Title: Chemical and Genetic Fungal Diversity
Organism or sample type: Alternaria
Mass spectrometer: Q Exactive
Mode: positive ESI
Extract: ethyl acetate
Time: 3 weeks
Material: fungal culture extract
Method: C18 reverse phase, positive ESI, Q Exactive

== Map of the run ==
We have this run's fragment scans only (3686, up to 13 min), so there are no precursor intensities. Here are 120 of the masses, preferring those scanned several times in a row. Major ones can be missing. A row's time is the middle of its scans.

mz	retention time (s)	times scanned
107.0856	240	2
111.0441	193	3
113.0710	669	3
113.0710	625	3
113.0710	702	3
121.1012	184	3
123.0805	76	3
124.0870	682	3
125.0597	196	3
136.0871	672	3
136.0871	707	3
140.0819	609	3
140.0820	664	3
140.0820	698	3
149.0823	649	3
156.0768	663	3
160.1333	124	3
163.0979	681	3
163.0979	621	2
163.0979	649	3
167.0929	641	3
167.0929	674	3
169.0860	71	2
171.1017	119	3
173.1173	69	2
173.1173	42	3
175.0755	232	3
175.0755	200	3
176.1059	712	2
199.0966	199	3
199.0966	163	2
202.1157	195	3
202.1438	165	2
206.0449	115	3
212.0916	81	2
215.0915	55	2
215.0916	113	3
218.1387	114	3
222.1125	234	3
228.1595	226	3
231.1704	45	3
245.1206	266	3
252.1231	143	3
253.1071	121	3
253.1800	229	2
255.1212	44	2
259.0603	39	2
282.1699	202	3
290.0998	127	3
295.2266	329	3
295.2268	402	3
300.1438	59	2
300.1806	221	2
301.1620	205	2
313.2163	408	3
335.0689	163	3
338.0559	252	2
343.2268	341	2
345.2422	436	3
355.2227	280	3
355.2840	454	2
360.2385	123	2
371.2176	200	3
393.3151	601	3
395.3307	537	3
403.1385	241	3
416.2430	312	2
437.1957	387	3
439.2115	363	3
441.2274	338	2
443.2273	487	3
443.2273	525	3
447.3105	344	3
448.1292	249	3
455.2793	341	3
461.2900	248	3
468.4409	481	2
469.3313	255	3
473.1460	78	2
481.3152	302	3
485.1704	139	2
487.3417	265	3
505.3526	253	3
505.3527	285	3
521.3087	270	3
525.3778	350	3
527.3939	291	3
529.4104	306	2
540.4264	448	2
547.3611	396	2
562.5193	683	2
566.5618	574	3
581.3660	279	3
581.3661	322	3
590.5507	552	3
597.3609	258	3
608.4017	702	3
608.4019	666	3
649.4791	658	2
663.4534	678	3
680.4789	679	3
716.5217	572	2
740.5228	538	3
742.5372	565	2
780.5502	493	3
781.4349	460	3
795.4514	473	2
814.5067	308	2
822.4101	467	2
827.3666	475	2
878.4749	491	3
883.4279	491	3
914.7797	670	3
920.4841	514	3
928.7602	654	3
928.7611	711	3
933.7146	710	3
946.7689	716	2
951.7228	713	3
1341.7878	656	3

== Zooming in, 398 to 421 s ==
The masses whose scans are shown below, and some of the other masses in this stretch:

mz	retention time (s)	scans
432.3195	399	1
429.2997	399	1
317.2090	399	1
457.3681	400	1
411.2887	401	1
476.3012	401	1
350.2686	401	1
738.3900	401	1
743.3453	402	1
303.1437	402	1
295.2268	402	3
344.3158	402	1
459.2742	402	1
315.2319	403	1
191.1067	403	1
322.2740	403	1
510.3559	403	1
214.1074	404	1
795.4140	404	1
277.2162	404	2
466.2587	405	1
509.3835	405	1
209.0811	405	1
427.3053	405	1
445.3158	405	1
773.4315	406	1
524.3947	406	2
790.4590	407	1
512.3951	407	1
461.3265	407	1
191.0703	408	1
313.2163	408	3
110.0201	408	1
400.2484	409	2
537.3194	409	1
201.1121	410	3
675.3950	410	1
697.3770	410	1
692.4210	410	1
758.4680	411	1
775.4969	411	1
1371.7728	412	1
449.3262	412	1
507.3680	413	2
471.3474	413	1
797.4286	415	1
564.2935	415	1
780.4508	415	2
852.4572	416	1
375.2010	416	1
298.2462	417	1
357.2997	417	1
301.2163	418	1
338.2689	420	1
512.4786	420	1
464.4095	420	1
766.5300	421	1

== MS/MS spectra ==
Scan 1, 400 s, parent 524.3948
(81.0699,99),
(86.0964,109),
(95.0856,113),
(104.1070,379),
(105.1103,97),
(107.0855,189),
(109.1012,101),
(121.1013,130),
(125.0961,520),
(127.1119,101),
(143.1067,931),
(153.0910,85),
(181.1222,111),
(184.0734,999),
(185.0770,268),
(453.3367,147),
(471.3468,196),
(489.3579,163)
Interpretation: Neutral losses: H2O + NH3 to 489.3579. Low-mass fragments fit 153.0910 C9H13O2+, 143.1067 C8H15O2+, 127.1119 C8H15O+, 125.0961 C8H13O+, 109.1012 C8H13+, 107.0855 C8H11+, 104.1070 C5H14NO+, 95.0856 C7H11+, 86.0964 C5H12N+, 81.0699 C6H9+. Often a marker: 104.1070 (choline); isomers are possible.

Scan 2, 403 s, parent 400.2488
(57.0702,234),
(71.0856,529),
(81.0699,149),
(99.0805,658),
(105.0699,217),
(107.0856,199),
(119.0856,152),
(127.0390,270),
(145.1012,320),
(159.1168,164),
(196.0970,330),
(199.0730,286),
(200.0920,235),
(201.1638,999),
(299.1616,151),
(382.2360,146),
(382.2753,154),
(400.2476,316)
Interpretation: Ion C24H34NO4+, likely [M+H]+ of C24H33NO4; structure open. Estimated probability 0.87.
Assigned peaks: 400.2476: C24H34NO4+ (precursor); 201.1638: C15H21+; 200.0920: C9H14NO4+; 196.0970: C10H14NO3+; 159.1168: C12H15+; 145.1012: C11H13+; 127.0390: C6H7O3+; 119.0856: C9H11+; 107.0856: C8H11+; 105.0699: C8H9+; 99.0805: C6H11O+; 81.0699: C6H9+; 71.0856: C5H11+; 57.0702: C4H9+
Chance of each structure for C24H33NO4 [M+H]+: CC=CC=CC1C=CC2CC(C)CCC2C1(C)C(=O)C1C(=O)NC(C(C)O)C1=O: 0.29; CC=CC=CC1C=CC2CC(C)CCC2C1(C)C(O)=C1C(=O)C(CO)N(C)C1=O: 0.20; something else: 0.51

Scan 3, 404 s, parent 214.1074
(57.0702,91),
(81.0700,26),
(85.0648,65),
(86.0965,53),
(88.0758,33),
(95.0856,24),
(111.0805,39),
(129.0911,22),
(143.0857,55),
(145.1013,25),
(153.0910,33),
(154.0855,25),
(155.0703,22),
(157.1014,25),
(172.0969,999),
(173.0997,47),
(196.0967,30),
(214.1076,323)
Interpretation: The ion is C10H16NO4+. Estimated probability 1.00.
Assigned peaks: 214.1076: C10H16NO4+ (precursor); 172.0969: C8H14NO3+ (loss of C2H2O); 86.0965: C5H12N+; 85.0648: C5H9O+; 57.0702: C4H9+

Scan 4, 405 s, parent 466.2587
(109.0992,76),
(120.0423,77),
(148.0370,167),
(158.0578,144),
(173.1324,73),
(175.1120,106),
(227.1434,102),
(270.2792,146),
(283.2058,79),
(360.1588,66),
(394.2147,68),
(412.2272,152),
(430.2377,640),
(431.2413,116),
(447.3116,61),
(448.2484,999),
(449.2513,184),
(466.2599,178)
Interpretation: The ion is C28H36NO5+. Estimated probability 0.97.
Assigned peaks: 466.2599: C28H36NO5+ (precursor); 448.2484: C28H34NO4+ (loss of H2O); 430.2377: C28H32NO3+ (loss of 2 H2O); 412.2272: C28H30NO2+ (loss of 3 H2O); 283.2058: C20H27O+; 227.1434: C16H19O+; 175.1120: C12H15O+; 173.1324: C13H17+

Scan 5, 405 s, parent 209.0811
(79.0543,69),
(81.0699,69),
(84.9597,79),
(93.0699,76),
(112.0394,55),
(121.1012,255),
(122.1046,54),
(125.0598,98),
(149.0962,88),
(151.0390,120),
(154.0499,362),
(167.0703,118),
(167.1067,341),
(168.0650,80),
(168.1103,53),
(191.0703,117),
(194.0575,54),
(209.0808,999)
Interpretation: Ion C11H13O4+, likely [M+H]+ of C11H12O4; structure open. Estimated probability 0.91.
Assigned peaks: 209.0808: C11H13O4+ (precursor); 194.0575: C10H10O4+•; 191.0703: C11H11O3+ (loss of H2O); 167.0703: C9H11O3+ (loss of C2H2O); 151.0390: C8H7O3+ (loss of C3H6O); 125.0598: C7H9O2+ (loss of C4H4O2); 93.0699: C7H9+; 81.0699: C6H9+; 79.0543: C6H7+

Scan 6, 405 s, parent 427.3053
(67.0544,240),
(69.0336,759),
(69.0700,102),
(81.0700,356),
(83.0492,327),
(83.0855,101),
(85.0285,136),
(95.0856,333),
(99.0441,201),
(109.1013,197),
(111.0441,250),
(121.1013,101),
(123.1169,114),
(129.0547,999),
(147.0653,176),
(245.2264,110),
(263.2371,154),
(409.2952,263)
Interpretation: Ion C24H43O6+, likely [M+H]+ of C24H42O6; structure open. Estimated probability 0.86. Class: Fatty Acyls.
Assigned peaks: 409.2952: C24H41O5+ (loss of H2O); 263.2371: C18H31O+; 245.2264: C18H29+; 147.0653: C6H11O4+; 129.0547: C6H9O3+; 123.1169: C9H15+; 111.0441: C6H7O2+; 109.1013: C8H13+; 99.0441: C5H7O2+; 95.0856: C7H11+; 85.0285: C4H5O2+; 83.0855: C6H11+; 83.0492: C5H7O+; 81.0700: C6H9+; 69.0700: C5H9+; 69.0336: C4H5O+; 67.0544: C5H7+
Chance of each structure for C24H42O6 [M+H]+: CCCCCC=CCC=CCCCCCCCC(=O)OCC(O)C1OCC(O)C1O: 0.20; CCCCCC=CCC=CCCCCCCCC(=O)OC(CO)C1OCC(O)C1O: 0.04; CCCCCCC(O)CC=CCCCCCCCC(=O)OC1COC2C(O)COC12: 0.04; something else: 0.72

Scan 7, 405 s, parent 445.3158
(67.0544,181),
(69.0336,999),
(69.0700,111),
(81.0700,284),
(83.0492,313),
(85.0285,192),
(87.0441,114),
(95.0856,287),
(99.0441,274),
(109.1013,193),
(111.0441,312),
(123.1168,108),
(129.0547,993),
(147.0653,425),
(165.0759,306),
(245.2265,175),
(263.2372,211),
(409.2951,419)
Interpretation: Tentatively the lipid FA 18:2 ester of mannitol (C24H44O7, [M+H]+). Estimated probability 0.51.
Assigned peaks: 409.2951: C24H41O5+ (loss of 2 H2O); 263.2372: C18H31O+; 165.0759: C6H13O5+; 147.0653: C6H11O4+; 129.0547: C6H9O3+; 123.1168: C9H15+; 111.0441: C6H7O2+; 109.1013: C8H13+; 99.0441: C5H7O2+; 95.0856: C7H11+; 87.0441: C4H7O2+; 85.0285: C4H5O2+; 83.0492: C5H7O+; 81.0700: C6H9+; 69.0700: C5H9+; 69.0336: C4H5O+; 67.0544: C5H7+

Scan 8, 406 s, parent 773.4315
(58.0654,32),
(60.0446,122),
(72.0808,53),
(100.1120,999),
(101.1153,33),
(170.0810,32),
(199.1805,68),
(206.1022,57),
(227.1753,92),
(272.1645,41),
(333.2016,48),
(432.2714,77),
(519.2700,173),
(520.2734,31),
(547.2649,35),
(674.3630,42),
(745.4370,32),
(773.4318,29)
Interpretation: Low-mass fragments fit 100.1120 C6H14N+, 72.0808 C4H10N+, 60.0446 C2H6NO+.

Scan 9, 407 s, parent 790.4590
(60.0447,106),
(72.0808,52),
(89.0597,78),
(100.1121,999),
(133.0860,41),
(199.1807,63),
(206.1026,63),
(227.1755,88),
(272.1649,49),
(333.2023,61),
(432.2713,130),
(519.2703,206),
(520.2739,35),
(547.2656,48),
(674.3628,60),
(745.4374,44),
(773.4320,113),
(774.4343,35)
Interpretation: Neutral losses: NH3 to 773.4320. Low-mass fragments fit 100.1121 C6H14N+, 89.0597 C4H9O2+, 72.0808 C4H10N+, 60.0447 C2H6NO+.

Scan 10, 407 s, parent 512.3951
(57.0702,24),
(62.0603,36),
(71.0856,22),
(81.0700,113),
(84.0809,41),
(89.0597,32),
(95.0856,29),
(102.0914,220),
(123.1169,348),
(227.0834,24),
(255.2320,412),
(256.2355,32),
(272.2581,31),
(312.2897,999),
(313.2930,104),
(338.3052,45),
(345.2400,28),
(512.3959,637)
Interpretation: Ion C29H54NO6+, likely [M+H]+ of C29H53NO6; structure open. Estimated probability 0.76.
Assigned peaks: 512.3959: C29H54NO6+ (precursor); 338.3052: C21H40NO2+; 312.2897: C19H38NO2+; 255.2320: C16H31O2+; 123.1169: C9H15+; 102.0914: C5H12NO+; 84.0809: C5H10N+; 81.0700: C6H9+
Chance of each structure for C29H53NO6 [M+H]+: CCCCCCCCCCCCCC(=O)OCCN1C(C)(C)CC(OC(=O)CCC(=O)O)CC1(C)C (in silico): 0.17; something else: 0.83

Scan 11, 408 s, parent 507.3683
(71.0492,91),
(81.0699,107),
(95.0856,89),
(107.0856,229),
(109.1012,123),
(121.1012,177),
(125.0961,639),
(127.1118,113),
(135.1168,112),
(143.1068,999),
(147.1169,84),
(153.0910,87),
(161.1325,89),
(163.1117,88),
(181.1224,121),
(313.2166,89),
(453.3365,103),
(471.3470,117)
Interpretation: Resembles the [M+H-H2O]+ spectrum of Cycloastragenol (CC(C)(O)C1CCC(C)(C2C(O)CC3(C)C4CC(O)C5C(C)(C)C(O)CCC56CC46CCC23C)O1, m/z 473.3625); the precursor differs by +H2O2. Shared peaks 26, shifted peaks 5. That gives C30H51O6+. Treat the relationship as a lead only.
Assigned peaks: 471.3470: C30H47O4+ (loss of 2 H2O); 453.3365: C30H45O3+ (loss of 3 H2O); 181.1224: C11H17O2+; 161.1325: C12H17+; 153.0910: C9H13O2+; 147.1169: C11H15+; 143.1068: C8H15O2+; 135.1168: C10H15+; 127.1118: C8H15O+; 125.0961: C8H13O+; 109.1012: C8H13+; 107.0856: C8H11+; 95.0856: C7H11+; 81.0699: C6H9+; 71.0492: C4H7O+

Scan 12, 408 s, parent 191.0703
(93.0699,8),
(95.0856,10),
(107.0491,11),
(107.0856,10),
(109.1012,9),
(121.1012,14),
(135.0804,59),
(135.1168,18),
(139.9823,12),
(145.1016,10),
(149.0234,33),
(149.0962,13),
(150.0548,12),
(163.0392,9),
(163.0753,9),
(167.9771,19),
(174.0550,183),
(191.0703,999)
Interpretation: Reads as calcium adduct ion (CaC5H15N2O3+). Estimated probability 0.74.

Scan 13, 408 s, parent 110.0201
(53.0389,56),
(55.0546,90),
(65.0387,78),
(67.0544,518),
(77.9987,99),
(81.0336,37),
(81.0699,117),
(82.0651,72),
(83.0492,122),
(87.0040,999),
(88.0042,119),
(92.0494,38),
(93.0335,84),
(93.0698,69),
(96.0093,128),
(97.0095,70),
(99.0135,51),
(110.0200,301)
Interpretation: Low-mass fragments fit 65.0387 C5H5+.

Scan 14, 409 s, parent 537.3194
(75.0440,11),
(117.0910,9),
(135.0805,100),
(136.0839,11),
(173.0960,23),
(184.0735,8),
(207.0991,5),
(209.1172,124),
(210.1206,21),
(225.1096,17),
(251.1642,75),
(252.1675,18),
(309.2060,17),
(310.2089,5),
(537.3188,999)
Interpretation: Low-mass fragments fit 135.0805 C9H11O+, 117.0910 C6H13O2+, 75.0440 C3H7O2+.

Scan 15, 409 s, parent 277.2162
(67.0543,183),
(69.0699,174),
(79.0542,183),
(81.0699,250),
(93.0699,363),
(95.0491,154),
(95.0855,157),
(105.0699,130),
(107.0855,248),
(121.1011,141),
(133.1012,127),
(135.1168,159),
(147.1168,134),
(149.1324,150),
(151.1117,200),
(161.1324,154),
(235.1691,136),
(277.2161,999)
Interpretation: The ion is C18H29O2+. Estimated probability 1.00.
Assigned peaks: 277.2161: C18H29O2+ (precursor); 235.1691: C15H23O2+ (loss of C3H6); 161.1324: C12H17+; 151.1117: C10H15O+; 149.1324: C11H17+; 147.1168: C11H15+; 135.1168: C10H15+; 133.1012: C10H13+; 107.0855: C8H11+; 105.0699: C8H9+; 95.0855: C7H11+; 95.0491: C6H7O+; 93.0699: C7H9+; 81.0699: C6H9+; 79.0542: C6H7+; 69.0699: C5H9+; 67.0543: C5H7+

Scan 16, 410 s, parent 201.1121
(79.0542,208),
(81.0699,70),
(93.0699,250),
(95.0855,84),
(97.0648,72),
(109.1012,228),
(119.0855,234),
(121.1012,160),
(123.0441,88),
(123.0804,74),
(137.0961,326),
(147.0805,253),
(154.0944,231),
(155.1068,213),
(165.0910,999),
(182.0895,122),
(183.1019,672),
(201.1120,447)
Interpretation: The ion is C10H17O4+. Estimated probability 1.00.
Assigned peaks: 201.1120: C10H17O4+ (precursor); 183.1019: C10H15O3+ (loss of H2O); 165.0910: C10H13O2+ (loss of 2 H2O); 155.1068: C9H15O2+ (loss of CH2O2); 147.0805: C10H11O+ (loss of 3 H2O); 137.0961: C9H13O+ (loss of CH2O2 + H2O); 123.0804: C8H11O+ (loss of C2H6O3); 123.0441: C7H7O2+; 119.0855: C9H11+; 109.1012: C8H13+ (loss of C2H4O4); 97.0648: C6H9O+; 95.0855: C7H11+; 93.0699: C7H9+; 81.0699: C6H9+; 79.0542: C6H7+

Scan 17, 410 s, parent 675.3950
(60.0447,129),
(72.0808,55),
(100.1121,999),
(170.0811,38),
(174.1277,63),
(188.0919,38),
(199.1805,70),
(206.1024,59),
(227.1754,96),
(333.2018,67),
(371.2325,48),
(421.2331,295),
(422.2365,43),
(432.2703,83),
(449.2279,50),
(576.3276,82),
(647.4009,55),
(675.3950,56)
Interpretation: Ion formula probably C35H55N4O9+. This ion alone may not settle the call. Estimated probability 0.80.
Assigned peaks: 675.3950: C35H55N4O9+ (precursor); 647.4009: C34H55N4O8+ (loss of CO); 576.3276: C30H46N3O8+ (loss of C5H9NO); 449.2279: C23H33N2O7+; 432.2703: C20H38N3O7+; 421.2331: C22H33N2O6+; 371.2325: C22H31N2O3+; 333.2018: C15H29N2O6+; 227.1754: C12H23N2O2+; 206.1024: C8H16NO5+; 199.1805: C11H23N2O+; 174.1277: C12H16N+; 100.1121: C6H14N+; 72.0808: C4H10N+; 60.0447: C2H6NO+

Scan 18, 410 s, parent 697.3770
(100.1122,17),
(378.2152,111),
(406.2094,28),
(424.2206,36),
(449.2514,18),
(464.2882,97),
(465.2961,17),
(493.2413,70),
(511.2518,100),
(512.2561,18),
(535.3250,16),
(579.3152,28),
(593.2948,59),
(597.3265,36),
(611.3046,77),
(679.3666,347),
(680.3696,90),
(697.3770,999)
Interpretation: Ion C35H54N4NaO9+, likely [M+Na]+ of C35H54N4O9; structure open. This ion alone may not settle the call. Estimated probability 0.84.
Assigned peaks: 697.3770: C35H54N4NaO9+ (precursor); 679.3666: C35H52N4NaO8+ (loss of H2O); 611.3046: C30H44N4NaO8+ (loss of C5H10O); 597.3265: C30H46N4NaO7+; 593.2948: C30H42N4NaO7+; 579.3152: C30H44N4NaO6+; 511.2518: C25H36N4NaO6+; 465.2961: C25H41N2O6+; 464.2882: C26H39N3NaO3+; 424.2206: C22H31N3NaO4+; 406.2094: C22H29N3NaO3+; 378.2152: C21H29N3NaO2+; 100.1122: C6H14N+

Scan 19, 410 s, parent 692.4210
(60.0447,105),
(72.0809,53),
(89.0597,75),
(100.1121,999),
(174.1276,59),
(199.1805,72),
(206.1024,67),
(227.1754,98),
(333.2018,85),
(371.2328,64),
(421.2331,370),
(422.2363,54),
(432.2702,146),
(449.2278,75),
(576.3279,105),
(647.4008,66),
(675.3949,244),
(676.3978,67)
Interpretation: Appears at about the same time as scan 18, and the two masses fit one molecule, C35H54N4O9, as [M+Na]+ there and [M+NH4]+ here. The ion is then C35H58N5O9+.
Assigned peaks: 675.3949: C35H55N4O9+ (loss of NH3); 647.4008: C34H55N4O8+ (loss of CH3NO); 576.3279: C30H46N3O8+; 449.2278: C23H33N2O7+; 432.2702: C20H38N3O7+; 421.2331: C22H33N2O6+; 371.2328: C22H31N2O3+; 333.2018: C15H29N2O6+; 227.1754: C12H23N2O2+; 206.1024: C8H16NO5+; 199.1805: C11H23N2O+; 174.1276: C12H16N+; 100.1121: C6H14N+; 72.0809: C4H10N+; 60.0447: C2H6NO+

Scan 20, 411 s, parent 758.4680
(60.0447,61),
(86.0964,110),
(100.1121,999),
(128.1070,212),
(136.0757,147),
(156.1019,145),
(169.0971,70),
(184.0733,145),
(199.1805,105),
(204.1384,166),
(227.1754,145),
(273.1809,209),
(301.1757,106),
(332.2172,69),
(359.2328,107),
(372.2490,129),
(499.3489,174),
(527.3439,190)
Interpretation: Ion formula probably C40H64N5O9+. This ion alone may not settle the call. Estimated probability 0.61.
Assigned peaks: 527.3439: C26H47N4O7+; 499.3489: C25H47N4O6+; 372.2490: C18H34N3O5+; 359.2328: C21H31N2O3+; 332.2172: C15H30N3O5+; 301.1757: C14H25N2O5+; 273.1809: C13H25N2O4+; 227.1754: C12H23N2O2+; 204.1384: C13H18NO+; 199.1805: C11H23N2O+; 169.0971: C8H13N2O2+; 156.1019: C8H14NO2+; 136.0757: C8H10NO+; 128.1070: C7H14NO+; 100.1121: C6H14N+; 86.0964: C5H12N+; 60.0447: C2H6NO+

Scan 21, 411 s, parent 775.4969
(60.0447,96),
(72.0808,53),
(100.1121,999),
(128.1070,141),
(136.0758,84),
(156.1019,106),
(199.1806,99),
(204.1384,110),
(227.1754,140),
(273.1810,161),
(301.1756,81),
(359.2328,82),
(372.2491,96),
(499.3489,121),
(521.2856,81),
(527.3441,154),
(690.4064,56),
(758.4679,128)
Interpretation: Ion C40H67N6O9+, likely [M+NH4]+ of C40H63N5O9; structure open. Estimated probability 0.97. Class: Peptidomimetics.
Assigned peaks: 758.4679: C40H64N5O9+ (loss of NH3); 690.4064: C35H56N5O9+ (loss of C5H11N); 527.3441: C26H47N4O7+; 521.2856: C27H41N2O8+; 499.3489: C25H47N4O6+; 372.2491: C18H34N3O5+; 359.2328: C21H31N2O3+; 301.1756: C14H25N2O5+; 273.1810: C13H25N2O4+; 227.1754: C12H23N2O2+; 204.1384: C13H18NO+; 199.1806: C11H23N2O+; 156.1019: C8H14NO2+; 136.0758: C8H10NO+; 128.1070: C7H14NO+; 100.1121: C6H14N+; 72.0808: C4H10N+; 60.0447: C2H6NO+

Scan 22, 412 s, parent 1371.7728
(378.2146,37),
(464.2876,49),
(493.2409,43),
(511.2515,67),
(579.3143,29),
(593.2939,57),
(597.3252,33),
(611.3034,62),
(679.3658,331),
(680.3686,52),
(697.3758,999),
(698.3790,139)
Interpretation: Ion formula probably C70H108N8NaO18+. This ion alone may not settle the call. Much of the strong signal is not assigned to this ion.

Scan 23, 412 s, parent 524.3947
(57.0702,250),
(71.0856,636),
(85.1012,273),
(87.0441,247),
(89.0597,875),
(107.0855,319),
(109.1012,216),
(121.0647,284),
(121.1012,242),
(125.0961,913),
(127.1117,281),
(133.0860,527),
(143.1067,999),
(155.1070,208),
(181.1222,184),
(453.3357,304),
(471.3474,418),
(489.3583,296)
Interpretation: The ion is C30H54NO6+. Estimated probability 1.00.
Assigned peaks: 489.3583: C30H49O5+ (loss of H2O + NH3); 471.3474: C30H47O4+ (loss of 2 H2O + NH3); 453.3357: C30H45O3+; 181.1222: C11H17O2+; 155.1070: C9H15O2+; 143.1067: C8H15O2+; 127.1117: C8H15O+; 125.0961: C8H13O+; 121.0647: C8H9O+; 109.1012: C8H13+; 107.0855: C8H11+; 87.0441: C4H7O2+; 85.1012: C6H13+; 71.0856: C5H11+; 57.0702: C4H9+

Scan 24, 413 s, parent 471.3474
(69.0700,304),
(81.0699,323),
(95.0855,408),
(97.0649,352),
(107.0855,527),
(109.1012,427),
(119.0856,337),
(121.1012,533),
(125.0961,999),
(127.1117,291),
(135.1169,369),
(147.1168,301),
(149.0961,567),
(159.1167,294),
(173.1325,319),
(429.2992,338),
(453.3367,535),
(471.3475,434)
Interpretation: The ion is C30H47O4+. Estimated probability 1.00.
Assigned peaks: 471.3475: C30H47O4+ (precursor); 453.3367: C30H45O3+ (loss of H2O); 429.2992: C27H41O4+ (loss of C3H6); 173.1325: C13H17+; 159.1167: C12H15+; 149.0961: C10H13O+; 147.1168: C11H15+; 135.1169: C10H15+; 127.1117: C8H15O+; 125.0961: C8H13O+; 119.0856: C9H11+; 109.1012: C8H13+; 107.0855: C8H11+; 97.0649: C6H9O+; 95.0855: C7H11+; 81.0699: C6H9+; 69.0700: C5H9+

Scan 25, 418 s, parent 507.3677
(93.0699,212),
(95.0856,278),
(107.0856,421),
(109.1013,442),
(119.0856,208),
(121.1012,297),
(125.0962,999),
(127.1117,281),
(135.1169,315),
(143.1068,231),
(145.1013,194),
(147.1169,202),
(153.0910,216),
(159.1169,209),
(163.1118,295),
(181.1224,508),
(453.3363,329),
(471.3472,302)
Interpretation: The ion is C30H51O6+. Estimated probability 1.00.
Assigned peaks: 471.3472: C30H47O4+ (loss of 2 H2O); 453.3363: C30H45O3+ (loss of 3 H2O); 181.1224: C11H17O2+; 163.1118: C11H15O+; 159.1169: C12H15+; 153.0910: C9H13O2+; 147.1169: C11H15+; 145.1013: C11H13+; 143.1068: C8H15O2+; 135.1169: C10H15+; 127.1117: C8H15O+; 125.0962: C8H13O+; 119.0856: C9H11+; 109.1013: C8H13+; 107.0856: C8H11+; 95.0856: C7H11+; 93.0699: C7H9+

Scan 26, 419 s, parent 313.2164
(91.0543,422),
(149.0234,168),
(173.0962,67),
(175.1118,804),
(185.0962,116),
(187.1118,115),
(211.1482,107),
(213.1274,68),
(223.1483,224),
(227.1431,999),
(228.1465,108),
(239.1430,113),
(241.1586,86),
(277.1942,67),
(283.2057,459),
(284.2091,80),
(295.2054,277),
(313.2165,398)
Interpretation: The ion is C21H29O2+. Estimated probability 1.00.
Assigned peaks: 313.2165: C21H29O2+ (precursor); 295.2054: C21H27O+ (loss of H2O); 283.2057: C20H27O+ (loss of CH2O); 241.1586: C17H21O+ (loss of C4H8O); 239.1430: C17H19O+ (loss of C4H10O); 227.1431: C16H19O+ (loss of C5H10O); 223.1483: C17H19+ (loss of C4H10O2); 213.1274: C15H17O+; 211.1482: C16H19+; 187.1118: C13H15O+; 185.0962: C13H13O+; 175.1118: C12H15O+; 173.0962: C12H13O+; 91.0543: C7H7+

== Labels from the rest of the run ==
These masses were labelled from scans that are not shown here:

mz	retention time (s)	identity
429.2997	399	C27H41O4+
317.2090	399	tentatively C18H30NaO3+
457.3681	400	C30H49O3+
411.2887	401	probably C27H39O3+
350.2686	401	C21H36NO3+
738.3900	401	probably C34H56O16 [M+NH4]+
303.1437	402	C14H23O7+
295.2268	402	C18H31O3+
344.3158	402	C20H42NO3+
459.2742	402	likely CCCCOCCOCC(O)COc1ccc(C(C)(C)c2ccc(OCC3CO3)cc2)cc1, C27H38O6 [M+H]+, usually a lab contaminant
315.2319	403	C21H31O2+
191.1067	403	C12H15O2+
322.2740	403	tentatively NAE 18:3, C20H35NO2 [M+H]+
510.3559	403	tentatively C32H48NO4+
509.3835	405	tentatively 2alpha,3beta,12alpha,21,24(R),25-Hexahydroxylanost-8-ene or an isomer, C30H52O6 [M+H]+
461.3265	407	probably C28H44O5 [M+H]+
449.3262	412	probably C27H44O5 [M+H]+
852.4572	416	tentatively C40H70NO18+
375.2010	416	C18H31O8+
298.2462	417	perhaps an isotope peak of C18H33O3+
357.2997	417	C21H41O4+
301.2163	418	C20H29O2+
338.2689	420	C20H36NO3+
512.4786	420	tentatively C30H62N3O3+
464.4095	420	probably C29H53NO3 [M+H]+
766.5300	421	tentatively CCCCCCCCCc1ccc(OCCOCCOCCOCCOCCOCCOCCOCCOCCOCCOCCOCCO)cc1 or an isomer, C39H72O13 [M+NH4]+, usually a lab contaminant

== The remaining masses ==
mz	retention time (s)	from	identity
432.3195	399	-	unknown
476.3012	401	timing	probably [M+NH4]+ of the molecule that gives 459.2742 (C27H38O6), usually a lab contaminant
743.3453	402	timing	probably [M+Na]+ of the molecule that gives 738.3900 (C34H56O16)
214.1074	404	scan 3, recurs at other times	C10H16NO4+ (perhaps background, or a peak's tail)
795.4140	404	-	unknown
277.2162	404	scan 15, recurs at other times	C18H29O2+ (perhaps background, or a peak's tail)
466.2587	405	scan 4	C28H36NO5+
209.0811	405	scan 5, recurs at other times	probably C11H12O4 [M+H]+ (perhaps background, or a peak's tail)
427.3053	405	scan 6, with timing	probably [M+H-H2O]+ of the molecule that gives 445.3158 (tentatively FA 18:2 ester of mannitol)
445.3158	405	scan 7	tentatively FA 18:2 ester of mannitol, C24H44O7 [M+H]+
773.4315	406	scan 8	unknown
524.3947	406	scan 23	C30H54NO6+
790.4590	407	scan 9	unknown
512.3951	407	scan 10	probably C29H53NO6 [M+H]+
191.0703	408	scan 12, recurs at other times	probably a calcium adduct ion (perhaps background, or a peak's tail)
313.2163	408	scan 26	C21H29O2+
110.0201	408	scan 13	unknown
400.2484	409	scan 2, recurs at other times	probably C24H33NO4 [M+H]+ (perhaps background, or a peak's tail)
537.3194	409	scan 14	unknown
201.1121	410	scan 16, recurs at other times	C10H17O4+ (perhaps background, or a peak's tail)
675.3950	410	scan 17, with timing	probably [M+H]+ of the molecule that gives 692.4210 (C35H54N4O9)
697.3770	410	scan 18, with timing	probably [M+Na]+ of the molecule that gives 692.4210 (C35H54N4O9)
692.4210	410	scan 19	probably C35H54N4O9 [M+NH4]+
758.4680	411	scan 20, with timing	probably [M+H]+ of the molecule that gives 775.4969 (C40H63N5O9)
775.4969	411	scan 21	probably C40H63N5O9 [M+NH4]+
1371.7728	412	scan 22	tentatively C70H108N8NaO18+ (the spectrum may be mixed)
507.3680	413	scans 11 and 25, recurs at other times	C30H51O6+ (perhaps background, or a peak's tail)
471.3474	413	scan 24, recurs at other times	C30H47O4+ (perhaps background, or a peak's tail)
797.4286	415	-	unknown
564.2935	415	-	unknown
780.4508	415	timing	probably [M+Na]+ of the molecule that gives 775.4969 (C40H63N5O9)

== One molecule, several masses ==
- At 401 s, 2 masses probably come from one molecule, C34H56O16: 738.3900 [M+NH4]+ and 743.3453 [M+Na]+.
- At 402 s, 2 masses probably come from one molecule, likely CCCCOCCOCC(O)COc1ccc(C(C)(C)c2ccc(OCC3CO3)cc2)cc1 (C27H38O6), usually a lab contaminant: 459.2742 [M+H]+ and 476.3012 [M+NH4]+.
- At 405 s, 2 masses probably come from one molecule, tentatively FA 18:2 ester of mannitol (C24H44O7): 445.3158 [M+H]+ and 427.3053 [M+H-H2O]+.
- At 410 s, 3 masses probably come from one molecule, C35H54N4O9: 692.4210 [M+NH4]+, 675.3950 [M+H]+ and 697.3770 [M+Na]+.
- At 411 s, 3 masses probably come from one molecule, C40H63N5O9: 775.4969 [M+NH4]+, 758.4680 [M+H]+ and 780.4508 [M+Na]+.